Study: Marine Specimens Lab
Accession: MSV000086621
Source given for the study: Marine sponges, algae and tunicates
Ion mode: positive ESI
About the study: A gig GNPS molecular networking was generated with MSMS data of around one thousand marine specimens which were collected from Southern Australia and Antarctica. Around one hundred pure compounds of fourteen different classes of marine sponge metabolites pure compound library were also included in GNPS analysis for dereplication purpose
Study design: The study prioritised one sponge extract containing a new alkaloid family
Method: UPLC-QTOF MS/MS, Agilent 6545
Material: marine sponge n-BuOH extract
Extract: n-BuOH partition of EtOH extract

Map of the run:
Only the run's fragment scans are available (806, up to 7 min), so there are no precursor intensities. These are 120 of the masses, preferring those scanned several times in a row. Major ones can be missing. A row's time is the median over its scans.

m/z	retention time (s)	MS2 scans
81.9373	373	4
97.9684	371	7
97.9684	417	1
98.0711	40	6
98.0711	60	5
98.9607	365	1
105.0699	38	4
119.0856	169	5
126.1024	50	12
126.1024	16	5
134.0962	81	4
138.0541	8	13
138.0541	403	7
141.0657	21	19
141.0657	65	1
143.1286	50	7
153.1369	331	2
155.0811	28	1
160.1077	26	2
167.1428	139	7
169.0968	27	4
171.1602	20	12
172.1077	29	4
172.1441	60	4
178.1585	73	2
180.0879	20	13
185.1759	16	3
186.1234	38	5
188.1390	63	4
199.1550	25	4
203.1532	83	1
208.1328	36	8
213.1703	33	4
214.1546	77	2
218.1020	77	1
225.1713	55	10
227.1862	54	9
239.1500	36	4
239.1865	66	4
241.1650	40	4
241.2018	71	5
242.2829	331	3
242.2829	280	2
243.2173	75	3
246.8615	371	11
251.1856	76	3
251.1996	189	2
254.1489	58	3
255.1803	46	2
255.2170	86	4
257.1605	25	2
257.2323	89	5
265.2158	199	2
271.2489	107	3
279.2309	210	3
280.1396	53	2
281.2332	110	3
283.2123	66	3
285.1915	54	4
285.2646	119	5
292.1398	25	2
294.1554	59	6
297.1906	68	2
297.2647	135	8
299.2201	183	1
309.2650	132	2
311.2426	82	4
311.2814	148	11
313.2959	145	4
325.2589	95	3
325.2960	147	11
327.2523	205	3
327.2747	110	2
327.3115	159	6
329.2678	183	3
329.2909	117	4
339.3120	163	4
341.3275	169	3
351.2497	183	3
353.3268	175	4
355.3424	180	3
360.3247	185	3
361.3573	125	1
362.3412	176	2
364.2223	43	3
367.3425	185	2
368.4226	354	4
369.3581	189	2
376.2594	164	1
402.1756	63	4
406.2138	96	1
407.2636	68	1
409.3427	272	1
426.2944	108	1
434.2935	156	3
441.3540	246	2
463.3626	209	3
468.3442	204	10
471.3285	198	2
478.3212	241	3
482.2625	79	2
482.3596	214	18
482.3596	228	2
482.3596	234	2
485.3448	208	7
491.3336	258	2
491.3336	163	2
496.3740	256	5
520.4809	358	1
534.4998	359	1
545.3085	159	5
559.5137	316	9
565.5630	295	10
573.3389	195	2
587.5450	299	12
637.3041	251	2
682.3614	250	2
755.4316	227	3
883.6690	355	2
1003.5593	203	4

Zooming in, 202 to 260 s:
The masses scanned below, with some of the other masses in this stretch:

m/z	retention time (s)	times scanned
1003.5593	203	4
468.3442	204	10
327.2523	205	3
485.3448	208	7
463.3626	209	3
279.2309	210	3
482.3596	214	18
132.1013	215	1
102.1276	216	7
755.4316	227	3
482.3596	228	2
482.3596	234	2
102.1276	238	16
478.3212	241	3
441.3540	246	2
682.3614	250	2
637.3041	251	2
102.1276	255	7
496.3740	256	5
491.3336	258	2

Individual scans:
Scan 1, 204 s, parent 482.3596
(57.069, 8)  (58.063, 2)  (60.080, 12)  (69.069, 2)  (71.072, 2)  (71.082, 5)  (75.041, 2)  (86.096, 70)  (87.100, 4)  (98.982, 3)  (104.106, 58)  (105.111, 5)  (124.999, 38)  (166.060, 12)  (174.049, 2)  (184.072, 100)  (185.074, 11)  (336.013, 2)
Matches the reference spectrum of LPC O-16:0: C24H52NO6P, ion [M+H]+. The spectrum gives chain length, not branching or attachment site.
Peak assignments:
  184.072 C5H15NO4P+
  124.999 C2H6O4P+
  104.106 C5H14NO+
  86.096 C5H12N+
  60.080 C3H10N+
  57.069 C4H9+

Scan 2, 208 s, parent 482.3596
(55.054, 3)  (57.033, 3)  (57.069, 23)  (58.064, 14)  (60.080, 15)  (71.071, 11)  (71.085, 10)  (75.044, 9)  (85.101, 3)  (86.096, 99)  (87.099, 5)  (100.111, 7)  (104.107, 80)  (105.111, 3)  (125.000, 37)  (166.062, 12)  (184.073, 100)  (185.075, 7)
[M+H]+ of C24H52NO6P. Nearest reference: LPC O-16:0; the fit is partial.
Peak assignments:
  184.073 C5H15NO4P+
  125.000 C2H6O4P+
  104.107 C5H14NO+
  86.096 C5H12N+
  85.101 C6H13+
  75.044 C3H7O2+
  71.085 C5H11+
  60.080 C3H10N+
  57.069 C4H9+

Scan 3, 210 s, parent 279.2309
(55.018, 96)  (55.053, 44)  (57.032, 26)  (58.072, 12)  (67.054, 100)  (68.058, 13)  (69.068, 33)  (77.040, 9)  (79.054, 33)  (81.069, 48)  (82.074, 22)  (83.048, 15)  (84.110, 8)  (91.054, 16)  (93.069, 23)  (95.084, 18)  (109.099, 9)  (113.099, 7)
Composition C18H31O2+; not identified further. (p = 1.00).
Peak assignments:
  95.084 C7H11+
  93.069 C7H9+
  91.054 C7H7+
  83.048 C5H7O+
  81.069 C6H9+
  79.054 C6H7+
  69.068 C5H9+
  67.054 C5H7+
  57.032 C3H5O+
  55.053 C4H7+
  55.018 C3H3O+

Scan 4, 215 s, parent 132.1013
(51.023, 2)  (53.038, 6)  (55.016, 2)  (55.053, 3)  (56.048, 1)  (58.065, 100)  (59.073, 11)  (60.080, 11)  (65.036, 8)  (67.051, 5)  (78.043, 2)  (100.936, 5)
[M+H]+ of C6H13NO2; probably Beta-alanine betaine, C[N+](C)(C)CCC(=O)[O-] or a near isomer. (p = 0.71).
Peak assignments:
  60.080 C3H10N+ protonated trimethylamine
  58.065 C3H8N+ dimethyliminium
  53.038 C4H5+

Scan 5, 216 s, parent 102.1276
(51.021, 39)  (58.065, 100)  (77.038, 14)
C6H16N+; most likely C6H15N as [M+H]+. No structure assigned. (p = 0.92).
Peak assignments:
  58.065 C3H8N+ (C3H8 lost)
Chance of each structure:
  Triethylamine, CCN(CC)CC as [M+H]+: 0.40
  trimethyl(propyl)azanium, CCC[N+](C)(C)C as [M]+: 0.22
  N,N-dimethylbutylamine, CCCCN(C)C as [M+H]+: 0.05
  diethyl(dimethyl)azanium, CC[N+](C)(C)CC as [M]+: 0.04
  not listed: 0.29

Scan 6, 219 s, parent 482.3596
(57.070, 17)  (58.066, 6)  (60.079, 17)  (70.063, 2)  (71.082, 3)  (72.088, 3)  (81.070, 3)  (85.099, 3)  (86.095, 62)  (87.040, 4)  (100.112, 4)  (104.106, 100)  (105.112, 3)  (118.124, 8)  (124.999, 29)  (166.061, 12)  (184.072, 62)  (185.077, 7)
Probably LPC O-16:0, C24H52NO6P, as [M+H]+. (p = 0.88).
Peak assignments:
  184.072 C5H15NO4P+
  124.999 C2H6O4P+
  104.106 C5H14NO+
  100.112 C6H14N+
  86.095 C5H12N+
  58.066 C3H8N+
  57.070 C4H9+

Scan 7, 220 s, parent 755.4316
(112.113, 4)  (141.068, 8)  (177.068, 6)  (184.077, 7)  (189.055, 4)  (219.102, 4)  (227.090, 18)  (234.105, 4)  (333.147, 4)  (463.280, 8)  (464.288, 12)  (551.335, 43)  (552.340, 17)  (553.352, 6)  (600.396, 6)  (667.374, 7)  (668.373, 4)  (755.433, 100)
Not annotated.

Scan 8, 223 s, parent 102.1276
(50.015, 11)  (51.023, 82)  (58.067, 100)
Composition C6H16N+; not identified further. Some main peaks are unassigned, so the spectrum may be mixed.

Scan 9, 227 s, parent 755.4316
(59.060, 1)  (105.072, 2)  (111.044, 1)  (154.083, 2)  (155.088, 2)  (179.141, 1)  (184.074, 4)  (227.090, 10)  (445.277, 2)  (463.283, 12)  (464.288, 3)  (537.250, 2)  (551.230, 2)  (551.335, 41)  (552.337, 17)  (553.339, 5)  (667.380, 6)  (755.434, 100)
Unknown.

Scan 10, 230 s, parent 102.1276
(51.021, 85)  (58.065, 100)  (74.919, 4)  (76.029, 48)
C6H16N+; most likely C6H15N as [M+H]+. No structure assigned. Some main peaks are unassigned, so the spectrum may be mixed.

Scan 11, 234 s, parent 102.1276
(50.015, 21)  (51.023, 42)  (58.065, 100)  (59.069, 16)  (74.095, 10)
[M+H]+ of C6H15N, probably Triethylamine, CCN(CC)CC. (p = 0.76). Likely class: Organonitrogen compounds.
Peak assignments:
  74.095 C4H12N+ (C2H4 lost)
  58.065 C3H8N+ (C3H8 lost)
Chance of each structure for C6H15N [M+H]+:
  Triethylamine, CCN(CC)CC: 0.76
  not listed: 0.24

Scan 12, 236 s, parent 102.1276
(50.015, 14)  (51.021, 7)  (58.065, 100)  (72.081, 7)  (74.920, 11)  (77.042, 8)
C6H16N+; most likely C6H15N as [M+H]+. No structure assigned. (p = 0.90).
Peak assignments:
  72.081 C4H10N+ (C2H6 lost)
  58.065 C3H8N+ (C3H8 lost)
Chance of each structure:
  Triethylamine, CCN(CC)CC as [M+H]+: 0.40
  trimethyl(propyl)azanium, CCC[N+](C)(C)C as [M]+: 0.22
  N,N-dimethylbutylamine, CCCCN(C)C as [M+H]+: 0.05
  diethyl(dimethyl)azanium, CC[N+](C)(C)CC as [M]+: 0.04
  not listed: 0.29

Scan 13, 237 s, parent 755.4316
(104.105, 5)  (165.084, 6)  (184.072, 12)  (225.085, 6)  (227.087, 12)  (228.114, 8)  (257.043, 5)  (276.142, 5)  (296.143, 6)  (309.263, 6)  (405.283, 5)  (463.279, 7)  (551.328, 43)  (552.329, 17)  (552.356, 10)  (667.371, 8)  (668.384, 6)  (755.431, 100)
Losses from the precursor: C8H13NO5 to 552.356.

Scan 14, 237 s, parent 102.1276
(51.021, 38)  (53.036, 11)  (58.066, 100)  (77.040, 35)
C6H16N+; most likely C6H15N as [M+H]+. No structure assigned. This scan alone may not settle the call. (p = 0.89).
Peak assignments:
  58.066 C3H8N+ (C3H8 lost)
Chance of each structure for C6H15N [M+H]+:
  Triethylamine, CCN(CC)CC: 0.34
  1,3-Dimethylbutylamine, CC(C)CC(C)N: 0.09
  4-methylpentan-1-amine, CC(C)CCCN: 0.07
  N,N-dimethylbutylamine, CCCCN(C)C: 0.06
  hexylamine, CCCCCCN: 0.05
  not listed: 0.39

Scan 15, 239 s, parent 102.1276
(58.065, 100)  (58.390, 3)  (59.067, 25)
C6H16N+; most likely C6H15N as [M+H]+. No structure assigned. This scan alone may not settle the call. (p = 0.89).
Peak assignments:
  58.065 C3H8N+ (C3H8 lost)
Chance of each structure for C6H15N [M+H]+:
  Triethylamine, CCN(CC)CC: 0.27
  1,3-Dimethylbutylamine, CC(C)CC(C)N: 0.13
  Dipropylamine, CCCNCCC: 0.09
  not listed: 0.51

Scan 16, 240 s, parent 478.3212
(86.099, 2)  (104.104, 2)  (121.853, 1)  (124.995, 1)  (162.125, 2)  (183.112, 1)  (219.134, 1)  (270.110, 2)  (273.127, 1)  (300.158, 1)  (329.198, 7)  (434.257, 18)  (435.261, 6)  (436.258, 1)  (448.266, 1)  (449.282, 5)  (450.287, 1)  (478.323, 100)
C33H40N3+; most likely C33H39N3 as [M+H]+. No structure assigned. (p = 0.79).
Peak assignments:
  478.323 C33H40N3+ precursor
  434.257 C30H32N3+ (C3H8 lost)
  329.198 C23H25N2+
Chance of each structure:
  CCN=C1C=CC(=C(c2ccc(N(CC)CC)cc2)c2ccc(N(CC)CC)cc2)c2ccccc21 as [M+H]+: 0.38
  cascade blue, CCNc1cc(C(=C2C=CC(=[N+](CC)CC)C=C2)c2ccc(N(CC)CC)cc2)cc2ccccc12 as [M]+: 0.14
  not listed: 0.48

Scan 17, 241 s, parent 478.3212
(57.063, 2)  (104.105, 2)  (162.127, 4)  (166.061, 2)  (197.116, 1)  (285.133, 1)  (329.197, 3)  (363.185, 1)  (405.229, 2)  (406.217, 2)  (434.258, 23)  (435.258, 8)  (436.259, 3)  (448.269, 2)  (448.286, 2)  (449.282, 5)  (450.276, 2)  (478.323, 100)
Tentative composition C33H40N3+. (p = 0.89).
Peak assignments:
  478.323 C33H40N3+ precursor
  434.258 C30H32N3+ (C3H8 lost)
  405.229 C29H29N2+ (C4H11N lost)
  363.185 C26H23N2+
  162.127 C11H16N+
Chance of each structure:
  CCN=C1C=CC(=C(c2ccc(N(CC)CC)cc2)c2ccc(N(CC)CC)cc2)c2ccccc21 as [M+H]+: 0.38
  cascade blue, CCNc1cc(C(=C2C=CC(=[N+](CC)CC)C=C2)c2ccc(N(CC)CC)cc2)cc2ccccc12 as [M]+: 0.15
  not listed: 0.47

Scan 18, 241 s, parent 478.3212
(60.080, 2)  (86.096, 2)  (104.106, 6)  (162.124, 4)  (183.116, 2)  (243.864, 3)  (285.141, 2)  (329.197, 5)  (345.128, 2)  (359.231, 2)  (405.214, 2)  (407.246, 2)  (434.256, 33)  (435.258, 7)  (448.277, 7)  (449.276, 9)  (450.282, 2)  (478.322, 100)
Tentative composition C33H40N3+. This scan alone may not settle the call. (p = 0.88).
Peak assignments:
  478.322 C33H40N3+ precursor
  448.277 C31H34N3+ (C2H6 lost)
  434.256 C30H32N3+ (C3H8 lost)
  407.246 C29H31N2+ (C4H9N lost)
  285.141 C20H17N2+
  183.116 C14H15+
  86.096 C5H12N+
  60.080 C3H10N+
Chance of each structure:
  CCN=C1C=CC(=C(c2ccc(N(CC)CC)cc2)c2ccc(N(CC)CC)cc2)c2ccccc21 as [M+H]+: 0.31
  cascade blue, CCNc1cc(C(=C2C=CC(=[N+](CC)CC)C=C2)c2ccc(N(CC)CC)cc2)cc2ccccc12 as [M]+: 0.12
  not listed: 0.57

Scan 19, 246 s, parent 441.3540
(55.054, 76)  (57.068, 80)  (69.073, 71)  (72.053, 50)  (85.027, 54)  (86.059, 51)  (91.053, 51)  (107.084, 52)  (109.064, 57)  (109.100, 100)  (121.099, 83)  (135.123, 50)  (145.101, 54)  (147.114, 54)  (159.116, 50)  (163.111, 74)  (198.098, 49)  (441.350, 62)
By mass alone: 86.059 C4H8NO+, 55.054 C4H7+.

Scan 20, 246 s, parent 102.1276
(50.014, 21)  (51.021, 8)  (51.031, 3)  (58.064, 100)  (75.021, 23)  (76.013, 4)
[M+H]+ of C6H15N, probably Triethylamine, CCN(CC)CC. (p = 0.74).
Peak assignments:
  58.064 C3H8N+ (C3H8 lost)
Chance of each structure for C6H15N [M+H]+:
  Triethylamine, CCN(CC)CC: 0.74
  not listed: 0.26

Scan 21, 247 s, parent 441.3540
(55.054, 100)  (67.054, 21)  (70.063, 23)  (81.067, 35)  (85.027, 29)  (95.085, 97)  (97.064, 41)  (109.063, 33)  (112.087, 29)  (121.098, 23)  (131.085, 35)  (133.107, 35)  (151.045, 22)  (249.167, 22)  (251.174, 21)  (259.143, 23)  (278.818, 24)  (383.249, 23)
By mass alone: 55.054 C4H7+.

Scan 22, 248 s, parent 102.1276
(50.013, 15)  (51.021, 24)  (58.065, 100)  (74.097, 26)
[M+H]+ of C6H15N, probably Triethylamine, CCN(CC)CC. (p = 0.76).
Peak assignments:
  74.097 C4H12N+ (C2H4 lost)
  58.065 C3H8N+ (C3H8 lost)
Chance of each structure for C6H15N [M+H]+:
  Triethylamine, CCN(CC)CC: 0.76
  not listed: 0.24

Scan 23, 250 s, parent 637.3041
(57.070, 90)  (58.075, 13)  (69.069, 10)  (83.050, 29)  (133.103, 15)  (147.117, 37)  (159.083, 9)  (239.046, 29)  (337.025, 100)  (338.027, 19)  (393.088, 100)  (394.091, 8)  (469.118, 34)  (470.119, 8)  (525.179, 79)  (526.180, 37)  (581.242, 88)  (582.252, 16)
Tentative composition C33H51O8P2+. (p = 0.80).
Peak assignments:
  581.242 C29H43O8P2+ (C4H8 lost)
  525.179 C25H35O8P2+
  469.118 C21H27O8P2+
  393.088 C15H23O8P2+
  147.117 C11H15+
  83.050 C5H7O+
  69.069 C5H9+
  57.070 C4H9+

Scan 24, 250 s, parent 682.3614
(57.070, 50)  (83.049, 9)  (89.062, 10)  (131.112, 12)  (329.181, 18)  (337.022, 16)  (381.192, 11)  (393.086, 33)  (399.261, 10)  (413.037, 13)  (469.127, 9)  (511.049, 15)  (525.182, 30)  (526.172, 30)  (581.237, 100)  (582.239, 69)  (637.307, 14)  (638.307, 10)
Ion C37H45FN9O3+; neutral C37H44FN9O3, RDBE 20; structure open.
Peak assignments:
  637.307 C35H38FN8O3+ (C2H7N lost)
  582.239 C30H29FN9O3+
  581.237 C31H30FN8O3+
  526.172 C26H21FN9O3+
  525.182 C27H22FN8O3+
  329.181 C15H21N8O+
  83.049 C5H7O+
  57.070 C4H9+

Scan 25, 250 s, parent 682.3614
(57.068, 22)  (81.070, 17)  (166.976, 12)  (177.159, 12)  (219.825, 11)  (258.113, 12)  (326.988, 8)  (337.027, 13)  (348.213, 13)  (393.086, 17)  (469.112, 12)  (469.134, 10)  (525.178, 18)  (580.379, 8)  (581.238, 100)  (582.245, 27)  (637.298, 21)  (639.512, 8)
By mass alone: 81.070 C6H9+.

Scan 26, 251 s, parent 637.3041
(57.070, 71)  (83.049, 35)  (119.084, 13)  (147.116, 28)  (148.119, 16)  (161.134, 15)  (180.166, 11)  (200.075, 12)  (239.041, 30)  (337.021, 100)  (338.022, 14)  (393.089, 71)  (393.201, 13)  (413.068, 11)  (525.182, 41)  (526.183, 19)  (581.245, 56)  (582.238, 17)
Tentative composition C33H51O8P2+. (p = 0.80).
Peak assignments:
  581.245 C29H43O8P2+ (C4H8 lost)
  525.182 C25H35O8P2+
  393.089 C15H23O8P2+
  147.116 C11H15+
  83.049 C5H7O+
  57.070 C4H9+

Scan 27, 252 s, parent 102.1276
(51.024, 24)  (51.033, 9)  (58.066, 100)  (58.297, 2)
C6H16N+; most likely C6H15N as [M+H]+. No structure assigned. (p = 0.96).
Peak assignments:
  58.066 C3H8N+ (C3H8 lost)
Chance of each structure for C6H15N [M+H]+:
  Triethylamine, CCN(CC)CC: 0.38
  Dipropylamine, CCCNCCC: 0.09
  1,3-Dimethylbutylamine, CC(C)CC(C)N: 0.09
  N,N-dimethylbutylamine, CCCCN(C)C: 0.06
  not listed: 0.38

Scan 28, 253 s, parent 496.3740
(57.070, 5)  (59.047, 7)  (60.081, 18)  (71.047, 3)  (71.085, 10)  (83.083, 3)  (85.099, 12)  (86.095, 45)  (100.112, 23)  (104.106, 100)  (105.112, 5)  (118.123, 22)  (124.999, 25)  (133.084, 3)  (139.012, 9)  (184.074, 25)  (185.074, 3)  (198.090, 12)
Tentatively the lipid LPC O-17:0 (C25H54NO6P, [M+H]+). This scan alone may not settle the call. (p = 0.62).
Peak assignments:
  124.999 C2H6O4P+
  118.123 C6H16NO+
  104.106 C5H14NO+
  100.112 C6H14N+
  86.095 C5H12N+
  71.085 C5H11+
  60.081 C3H10N+
  57.070 C4H9+

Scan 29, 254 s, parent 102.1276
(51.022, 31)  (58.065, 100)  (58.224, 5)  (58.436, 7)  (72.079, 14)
C6H16N+; most likely C6H15N as [M+H]+. No structure assigned. (p = 0.98). Likely class: Organonitrogen compounds.
Peak assignments:
  72.079 C4H10N+ (C2H6 lost)
  58.065 C3H8N+ (C3H8 lost)
Chance of each structure for C6H15N [M+H]+:
  Triethylamine, CCN(CC)CC: 0.38
  1,3-Dimethylbutylamine, CC(C)CC(C)N: 0.09
  Dipropylamine, CCCNCCC: 0.08
  hexylamine, CCCCCCN: 0.08
  N,N-dimethylbutylamine, CCCCN(C)C: 0.07
  not listed: 0.30

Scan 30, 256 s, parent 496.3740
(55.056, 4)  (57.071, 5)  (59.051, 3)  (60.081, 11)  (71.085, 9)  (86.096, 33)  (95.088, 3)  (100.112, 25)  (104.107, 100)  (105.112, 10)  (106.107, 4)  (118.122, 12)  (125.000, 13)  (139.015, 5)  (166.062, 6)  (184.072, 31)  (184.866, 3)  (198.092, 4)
Tentatively the lipid LPC O-17:0 (C25H54NO6P, [M+H]+). (p = 0.63).
Peak assignments:
  184.072 C5H15NO4P+
  166.062 C5H13NO3P+
  139.015 C3H8O4P+
  125.000 C2H6O4P+
  118.122 C6H16NO+
  104.107 C5H14NO+
  100.112 C6H14N+
  86.096 C5H12N+
  71.085 C5H11+
  60.081 C3H10N+
  57.071 C4H9+

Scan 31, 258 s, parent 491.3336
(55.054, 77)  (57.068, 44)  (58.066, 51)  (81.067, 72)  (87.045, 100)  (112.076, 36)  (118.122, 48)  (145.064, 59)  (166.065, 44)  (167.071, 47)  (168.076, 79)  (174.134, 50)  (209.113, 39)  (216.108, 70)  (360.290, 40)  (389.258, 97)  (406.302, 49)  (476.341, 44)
By mass alone: 118.122 C6H16NO+, 58.066 C3H8N+, 57.068 C4H9+, 55.054 C4H7+.

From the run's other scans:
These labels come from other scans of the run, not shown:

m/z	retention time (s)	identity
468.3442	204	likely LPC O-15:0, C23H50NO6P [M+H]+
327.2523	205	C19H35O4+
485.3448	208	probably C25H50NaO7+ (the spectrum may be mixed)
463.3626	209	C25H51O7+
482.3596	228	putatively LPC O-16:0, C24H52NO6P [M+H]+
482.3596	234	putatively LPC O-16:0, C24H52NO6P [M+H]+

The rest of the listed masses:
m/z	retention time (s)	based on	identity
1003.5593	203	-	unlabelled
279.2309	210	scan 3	C18H31O2+
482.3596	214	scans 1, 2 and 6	putatively LPC O-16:0, C24H52NO6P [M+H]+
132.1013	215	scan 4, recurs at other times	likely Beta-alanine betaine or an isomer, C6H13NO2 [M+H]+ (perhaps background, or a peak's tail)
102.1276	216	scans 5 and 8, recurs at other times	probably C6H15N [M+H]+ (perhaps background, or a peak's tail)
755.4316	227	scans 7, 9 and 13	unlabelled
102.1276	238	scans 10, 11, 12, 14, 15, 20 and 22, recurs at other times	likely Triethylamine, C6H15N [M+H]+, usually a lab contaminant (perhaps background, or a peak's tail)
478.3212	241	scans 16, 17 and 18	probably C33H39N3 [M+H]+
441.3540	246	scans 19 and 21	unlabelled
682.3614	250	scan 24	C37H45FN9O3+
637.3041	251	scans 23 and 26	tentatively C33H51O8P2+
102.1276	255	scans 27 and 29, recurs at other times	probably C6H15N [M+H]+ (perhaps background, or a peak's tail)
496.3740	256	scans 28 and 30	tentatively LPC O-17:0, C25H54NO6P [M+H]+
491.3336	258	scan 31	unlabelled